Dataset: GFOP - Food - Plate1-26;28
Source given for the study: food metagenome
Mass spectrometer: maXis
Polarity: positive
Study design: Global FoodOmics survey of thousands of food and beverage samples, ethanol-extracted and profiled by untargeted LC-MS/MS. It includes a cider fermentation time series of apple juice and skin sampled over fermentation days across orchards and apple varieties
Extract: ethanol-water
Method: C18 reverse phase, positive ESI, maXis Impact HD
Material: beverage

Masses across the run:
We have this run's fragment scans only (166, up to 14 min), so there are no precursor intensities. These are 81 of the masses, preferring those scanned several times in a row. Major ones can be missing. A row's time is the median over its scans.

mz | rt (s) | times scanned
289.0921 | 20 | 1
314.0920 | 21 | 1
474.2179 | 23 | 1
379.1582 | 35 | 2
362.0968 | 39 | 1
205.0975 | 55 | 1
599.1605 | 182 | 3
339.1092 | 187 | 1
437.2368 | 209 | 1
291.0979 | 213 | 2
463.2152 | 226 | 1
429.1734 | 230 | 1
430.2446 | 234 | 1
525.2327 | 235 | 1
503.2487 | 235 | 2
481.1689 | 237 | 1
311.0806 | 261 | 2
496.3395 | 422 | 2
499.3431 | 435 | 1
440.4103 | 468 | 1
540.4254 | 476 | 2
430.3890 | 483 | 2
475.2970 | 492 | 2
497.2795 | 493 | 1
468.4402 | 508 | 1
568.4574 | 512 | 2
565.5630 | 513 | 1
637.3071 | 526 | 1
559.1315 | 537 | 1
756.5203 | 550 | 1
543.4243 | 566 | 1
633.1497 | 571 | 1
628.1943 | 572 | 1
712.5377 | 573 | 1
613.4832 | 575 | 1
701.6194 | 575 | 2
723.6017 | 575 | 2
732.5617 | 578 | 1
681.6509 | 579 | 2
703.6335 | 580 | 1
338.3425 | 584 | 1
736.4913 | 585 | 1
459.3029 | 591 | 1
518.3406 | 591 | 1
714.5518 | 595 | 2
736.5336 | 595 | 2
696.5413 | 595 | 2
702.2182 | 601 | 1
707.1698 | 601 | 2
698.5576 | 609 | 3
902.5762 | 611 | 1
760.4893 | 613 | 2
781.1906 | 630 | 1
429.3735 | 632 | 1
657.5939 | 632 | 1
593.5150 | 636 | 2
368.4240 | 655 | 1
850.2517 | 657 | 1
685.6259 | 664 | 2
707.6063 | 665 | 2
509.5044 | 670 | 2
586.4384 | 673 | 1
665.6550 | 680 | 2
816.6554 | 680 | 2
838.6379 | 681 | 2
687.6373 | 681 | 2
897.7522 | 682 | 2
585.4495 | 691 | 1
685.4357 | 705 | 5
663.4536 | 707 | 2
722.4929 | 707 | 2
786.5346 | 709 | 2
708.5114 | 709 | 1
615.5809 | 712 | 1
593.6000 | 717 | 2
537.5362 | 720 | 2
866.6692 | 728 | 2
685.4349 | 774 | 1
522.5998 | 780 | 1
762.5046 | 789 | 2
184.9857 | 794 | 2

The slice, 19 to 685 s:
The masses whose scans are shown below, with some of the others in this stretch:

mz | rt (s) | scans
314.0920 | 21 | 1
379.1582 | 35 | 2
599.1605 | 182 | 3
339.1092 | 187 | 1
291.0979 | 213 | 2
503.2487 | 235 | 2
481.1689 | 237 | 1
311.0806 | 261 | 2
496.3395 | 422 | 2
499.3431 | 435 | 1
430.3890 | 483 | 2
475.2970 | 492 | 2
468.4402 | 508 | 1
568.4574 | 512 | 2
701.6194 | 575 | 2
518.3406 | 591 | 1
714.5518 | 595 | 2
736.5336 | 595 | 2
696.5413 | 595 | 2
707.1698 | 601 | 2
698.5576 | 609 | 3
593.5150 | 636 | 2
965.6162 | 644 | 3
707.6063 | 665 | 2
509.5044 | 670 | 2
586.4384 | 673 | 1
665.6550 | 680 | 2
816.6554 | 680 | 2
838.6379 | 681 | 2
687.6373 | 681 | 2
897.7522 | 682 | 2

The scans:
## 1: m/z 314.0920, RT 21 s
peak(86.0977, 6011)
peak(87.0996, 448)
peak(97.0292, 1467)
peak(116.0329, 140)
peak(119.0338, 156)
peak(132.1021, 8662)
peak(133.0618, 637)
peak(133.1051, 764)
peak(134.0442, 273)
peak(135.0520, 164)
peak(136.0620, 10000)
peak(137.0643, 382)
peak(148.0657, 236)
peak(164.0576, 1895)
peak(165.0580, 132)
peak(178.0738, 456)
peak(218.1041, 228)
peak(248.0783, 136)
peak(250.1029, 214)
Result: Ion C11H16N5O4S+, likely [M+H]+ of C11H15N5O4S; structure open.

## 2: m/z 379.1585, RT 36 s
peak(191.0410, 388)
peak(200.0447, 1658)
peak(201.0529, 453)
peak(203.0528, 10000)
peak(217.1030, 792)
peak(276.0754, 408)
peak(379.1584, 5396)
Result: Ion formula probably C14H28NaO10+. (p = 0.58).
Chance of each structure for C14H28O10 [M+Na]+:
- 0.13 CCC(O)C(O)C(OC1OC(CO)C(O)C(O)C1O)C(CO)OC
- 0.09 CC(C)C(O)C(O)C(OC1OC(CO)C(O)C(O)C1O)C(O)CO
- 0.78 not listed
Peak formulas, by exact mass:
- 203.0528: C6H12NaO6+ (C8H16O4 lost)
- 379.1584: C14H28NaO10+ precursor

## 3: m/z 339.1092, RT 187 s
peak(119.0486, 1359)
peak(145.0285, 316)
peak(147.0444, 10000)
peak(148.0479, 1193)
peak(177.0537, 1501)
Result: [M+H]+ of C16H18O8; a weak lead is 4-P-Coumaroylquinic acid, O=C(C=Cc1ccc(O)cc1)OC1C(O)CC(O)(C(=O)O)CC1O or something close to it. (p = 0.58).
Peak formulas, by exact mass:
- 119.0486: C8H7O+
- 147.0444: C9H7O2+ (C7H12O6 lost)
- 177.0537: C10H9O3+ (C6H10O5 lost)

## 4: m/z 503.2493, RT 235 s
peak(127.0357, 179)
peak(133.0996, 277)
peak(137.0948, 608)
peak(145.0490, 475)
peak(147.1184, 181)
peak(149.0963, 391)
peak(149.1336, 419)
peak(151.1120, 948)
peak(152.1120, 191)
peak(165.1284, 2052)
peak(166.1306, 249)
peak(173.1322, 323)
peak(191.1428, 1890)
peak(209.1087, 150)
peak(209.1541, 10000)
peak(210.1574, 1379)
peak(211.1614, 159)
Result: [M+H]+ of C24H38O11; a weak lead is CC1=C(C=CC(C)OC2OC(COC3OCC(O)C(O)C3O)C(O)C(O)C2O)C(C)(C)CC(=O)C1 or something close to it. (p = 0.50).
Chance of each structure for C24H38O11 [M+H]+:
- 0.25 CC1=C(C=CC(C)OC2OC(COC3OCC(O)C(O)C3O)C(O)C(O)C2O)C(C)(C)CC(=O)C1
- 0.07 CC1=CC(=O)CC(C)(C)C1C=CC(C)OC1OC(COC2OC(CO)C(O)C2O)C(O)C(O)C1O
- 0.05 CC1=C(C=CC(C)OC2OC(CO)C(O)C(O)C2OC2OCC(O)(CO)C2O)C(C)(C)CC(=O)C1
- 0.03 3-Oxo-alpha-ionol 9-[apiosyl-(1->6)-glucoside], CC1=CC(=O)CC(C)(C)C1C=CC(C)OC1OC(COC2OCC(O)(CO)C2O)C(O)C(O)C1O
- 0.60 not listed
Peak formulas, by exact mass:
- 145.0490: C6H9O4+
- 151.1120: C10H15O+
- 165.1284: C11H17O+
- 191.1428: C13H19O+
- 209.1541: C13H21O2+

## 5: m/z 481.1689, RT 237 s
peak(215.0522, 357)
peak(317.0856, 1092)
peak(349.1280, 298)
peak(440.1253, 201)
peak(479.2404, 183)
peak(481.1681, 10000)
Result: [M+Na]+ of C21H30O11; a weak lead is Gein, C=CCc1ccc(OC2OC(COC3OCC(O)C(O)C3O)C(O)C(O)C2O)c(OC)c1 or something close to it. (p = 0.52).
Chance of each structure for C21H30O11 [M+Na]+:
- 0.14 Gein, C=CCc1ccc(OC2OC(COC3OCC(O)C(O)C3O)C(O)C(O)C2O)c(OC)c1
- 0.09 Eugenol O-[a-Arabinofuranosyl-(1->6)-b-glucopyranoside], C=CCc1ccc(OC2OC(COC3OC(CO)C(O)C3O)C(O)C(O)C2O)c(OC)c1
- 0.09 2-Methoxy-4-allylphenyl 6-O-apio-furanosyl-glucopyranoside, C=CCc1ccc(OC2OC(COC3OCC(O)(CO)C3O)C(O)C(O)C2O)c(OC)c1
- 0.68 not listed
Peak formulas, by exact mass:
- 215.0522: C7H12NaO6+
- 481.1681: C21H30NaO11+ precursor

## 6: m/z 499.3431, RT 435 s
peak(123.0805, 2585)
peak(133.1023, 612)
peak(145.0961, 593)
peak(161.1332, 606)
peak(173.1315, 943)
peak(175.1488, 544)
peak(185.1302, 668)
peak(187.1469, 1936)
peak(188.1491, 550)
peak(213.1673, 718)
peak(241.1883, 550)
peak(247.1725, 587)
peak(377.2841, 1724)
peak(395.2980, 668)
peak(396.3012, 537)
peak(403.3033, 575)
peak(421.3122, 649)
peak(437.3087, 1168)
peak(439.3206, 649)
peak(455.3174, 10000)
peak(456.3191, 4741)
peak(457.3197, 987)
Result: By mass alone: 161.1332 C12H17+, 145.0961 C6H13N2O2+.

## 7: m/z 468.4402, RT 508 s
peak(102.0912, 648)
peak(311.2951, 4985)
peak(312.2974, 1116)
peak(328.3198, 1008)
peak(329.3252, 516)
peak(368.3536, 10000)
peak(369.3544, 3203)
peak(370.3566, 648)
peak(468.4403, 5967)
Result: [M+H]+ of C29H57NO3; a weak lead is CCCCCCCCCCCCCCCCCC(=O)OCCN1C(C)(C)CC(O)CC1(C)C or something close to it. (p = 0.63).
Peak formulas, by exact mass:
- 102.0912: C5H12NO+
- 311.2951: C20H39O2+ (C9H19NO lost)
- 328.3198: C20H42NO2+ (C9H16O lost)
- 368.3536: C23H46NO2+ (C6H12O lost)
- 468.4403: C29H58NO3+ precursor

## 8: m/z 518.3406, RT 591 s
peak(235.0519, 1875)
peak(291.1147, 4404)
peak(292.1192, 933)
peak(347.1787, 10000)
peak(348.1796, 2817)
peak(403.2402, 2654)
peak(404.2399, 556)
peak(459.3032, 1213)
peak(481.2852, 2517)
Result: Ion C30H49NO4P+, likely [M+NH4]+ of C30H45O4P; structure open. (p = 0.81).
Chance of each structure for C30H45O4P [M+NH4]+:
- 0.20 CC(=O)OP(Oc1ccc(C(C)(C)C)cc1C(C)(C)C)Oc1ccc(C(C)(C)C)cc1C(C)(C)C (in silico)
- 0.80 not listed
Peak formulas, by exact mass:
- 235.0519: C12H12O3P+
- 291.1147: C16H20O3P+
- 347.1787: C20H28O3P+ (C10H21NO lost)
- 403.2402: C24H36O3P+ (C6H13NO lost)
- 459.3032: C28H44O3P+ (C2H5NO lost)

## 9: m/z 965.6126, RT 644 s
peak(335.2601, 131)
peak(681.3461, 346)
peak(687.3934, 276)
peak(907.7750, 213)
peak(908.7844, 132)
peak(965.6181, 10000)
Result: Ion formula probably C53H90O13P+.

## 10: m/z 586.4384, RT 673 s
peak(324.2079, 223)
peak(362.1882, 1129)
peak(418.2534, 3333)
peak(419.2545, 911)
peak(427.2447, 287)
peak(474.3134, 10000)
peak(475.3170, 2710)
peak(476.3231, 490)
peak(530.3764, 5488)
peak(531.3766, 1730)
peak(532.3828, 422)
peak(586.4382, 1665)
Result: Ion C36H61NO3P+, likely [M+H]+ of C36H60NO3P; structure open. (p = 0.82). Class: Benzene and substituted derivatives.
Chance of each structure for C36H60NO3P [M+H]+:
- 0.11 CCCCN(CCCC)P(=O)(Oc1ccc(C(C)(C)C)cc1C(C)(C)C)Oc1ccc(C(C)(C)C)cc1C(C)(C)C (in silico)
- 0.03 CC(C)(C)c1cc(C(C)(C)C)c(OP(N)(=O)Oc2c(C(C)(C)C)cc(C(C)(C)C)cc2C(C)(C)C)c(C(C)(C)C)c1 (in silico)
- 0.86 not listed
Peak formulas, by exact mass:
- 362.1882: C20H29NO3P+
- 474.3134: C28H45NO3P+ (C8H16 lost)
- 530.3764: C32H53NO3P+ (C4H8 lost)
- 586.4382: C36H61NO3P+ precursor

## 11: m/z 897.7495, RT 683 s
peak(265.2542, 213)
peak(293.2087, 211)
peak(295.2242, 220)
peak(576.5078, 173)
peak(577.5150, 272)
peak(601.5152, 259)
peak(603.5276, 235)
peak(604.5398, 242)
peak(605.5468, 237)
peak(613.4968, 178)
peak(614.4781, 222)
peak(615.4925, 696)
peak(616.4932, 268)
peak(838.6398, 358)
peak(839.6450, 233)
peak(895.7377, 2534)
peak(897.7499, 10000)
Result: Composition C55H102NaO7+; not identified further.

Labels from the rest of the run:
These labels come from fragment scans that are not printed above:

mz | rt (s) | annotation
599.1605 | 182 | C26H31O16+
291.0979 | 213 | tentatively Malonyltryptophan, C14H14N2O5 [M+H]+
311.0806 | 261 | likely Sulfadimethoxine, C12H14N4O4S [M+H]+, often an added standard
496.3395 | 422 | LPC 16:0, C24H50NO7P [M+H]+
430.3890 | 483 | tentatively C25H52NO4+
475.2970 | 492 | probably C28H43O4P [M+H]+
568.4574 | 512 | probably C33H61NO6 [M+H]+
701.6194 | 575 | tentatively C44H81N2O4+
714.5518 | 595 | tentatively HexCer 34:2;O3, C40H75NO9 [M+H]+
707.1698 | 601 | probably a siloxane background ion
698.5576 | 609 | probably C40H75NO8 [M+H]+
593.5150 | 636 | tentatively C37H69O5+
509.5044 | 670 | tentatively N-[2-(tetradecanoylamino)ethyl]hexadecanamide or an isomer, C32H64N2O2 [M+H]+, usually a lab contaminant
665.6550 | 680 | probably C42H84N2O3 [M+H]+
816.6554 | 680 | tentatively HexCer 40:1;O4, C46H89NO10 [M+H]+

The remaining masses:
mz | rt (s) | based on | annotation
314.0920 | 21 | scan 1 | probably C11H15N5O4S [M+H]+
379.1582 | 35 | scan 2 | tentatively C14H28NaO10+
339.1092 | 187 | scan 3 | tentatively 4-P-Coumaroylquinic acid or an isomer, C16H18O8 [M+H]+
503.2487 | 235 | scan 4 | tentatively CC1=C(C=CC(C)OC2OC(COC3OCC(O)C(O)C3O)C(O)C(O)C2O)C(C)(C)CC(=O)C1 or an isomer, C24H38O11 [M+H]+
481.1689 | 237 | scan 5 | tentatively Gein or an isomer, C21H30O11 [M+Na]+
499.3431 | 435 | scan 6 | unlabelled
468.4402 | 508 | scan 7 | tentatively CCCCCCCCCCCCCCCCCC(=O)OCCN1C(C)(C)CC(O)CC1(C)C or an isomer, C29H57NO3 [M+H]+, usually a lab contaminant
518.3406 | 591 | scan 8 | probably C30H45O4P [M+NH4]+
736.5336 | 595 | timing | probably [M+Na]+ of the molecule that gives 714.5518 (tentatively HexCer 34:2;O3)
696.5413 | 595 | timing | probably [M+H-H2O]+ of the molecule that gives 714.5518 (tentatively HexCer 34:2;O3)
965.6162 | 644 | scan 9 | tentatively C53H90O13P+
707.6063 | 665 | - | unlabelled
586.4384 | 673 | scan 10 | probably C36H60NO3P [M+H]+
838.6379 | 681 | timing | probably [M+Na]+ of the molecule that gives 816.6554 (tentatively HexCer 40:1;O4)
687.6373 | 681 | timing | probably [M+Na]+ of the molecule that gives 665.6550 (C42H84N2O3)
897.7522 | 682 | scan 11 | probably C55H102NaO7+

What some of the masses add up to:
- At 595 s, 3 masses probably come from one molecule, tentatively HexCer 34:2;O3 (C40H75NO9): 714.5518 [M+H]+, 736.5336 [M+Na]+ and 696.5413 [M+H-H2O]+.
- At 680 s, 2 masses probably come from one molecule, C42H84N2O3: 665.6550 [M+H]+ and 687.6373 [M+Na]+.
- At 680 s, 2 masses probably come from one molecule, tentatively HexCer 40:1;O4 (C46H89NO10): 816.6554 [M+H]+ and 838.6379 [M+Na]+.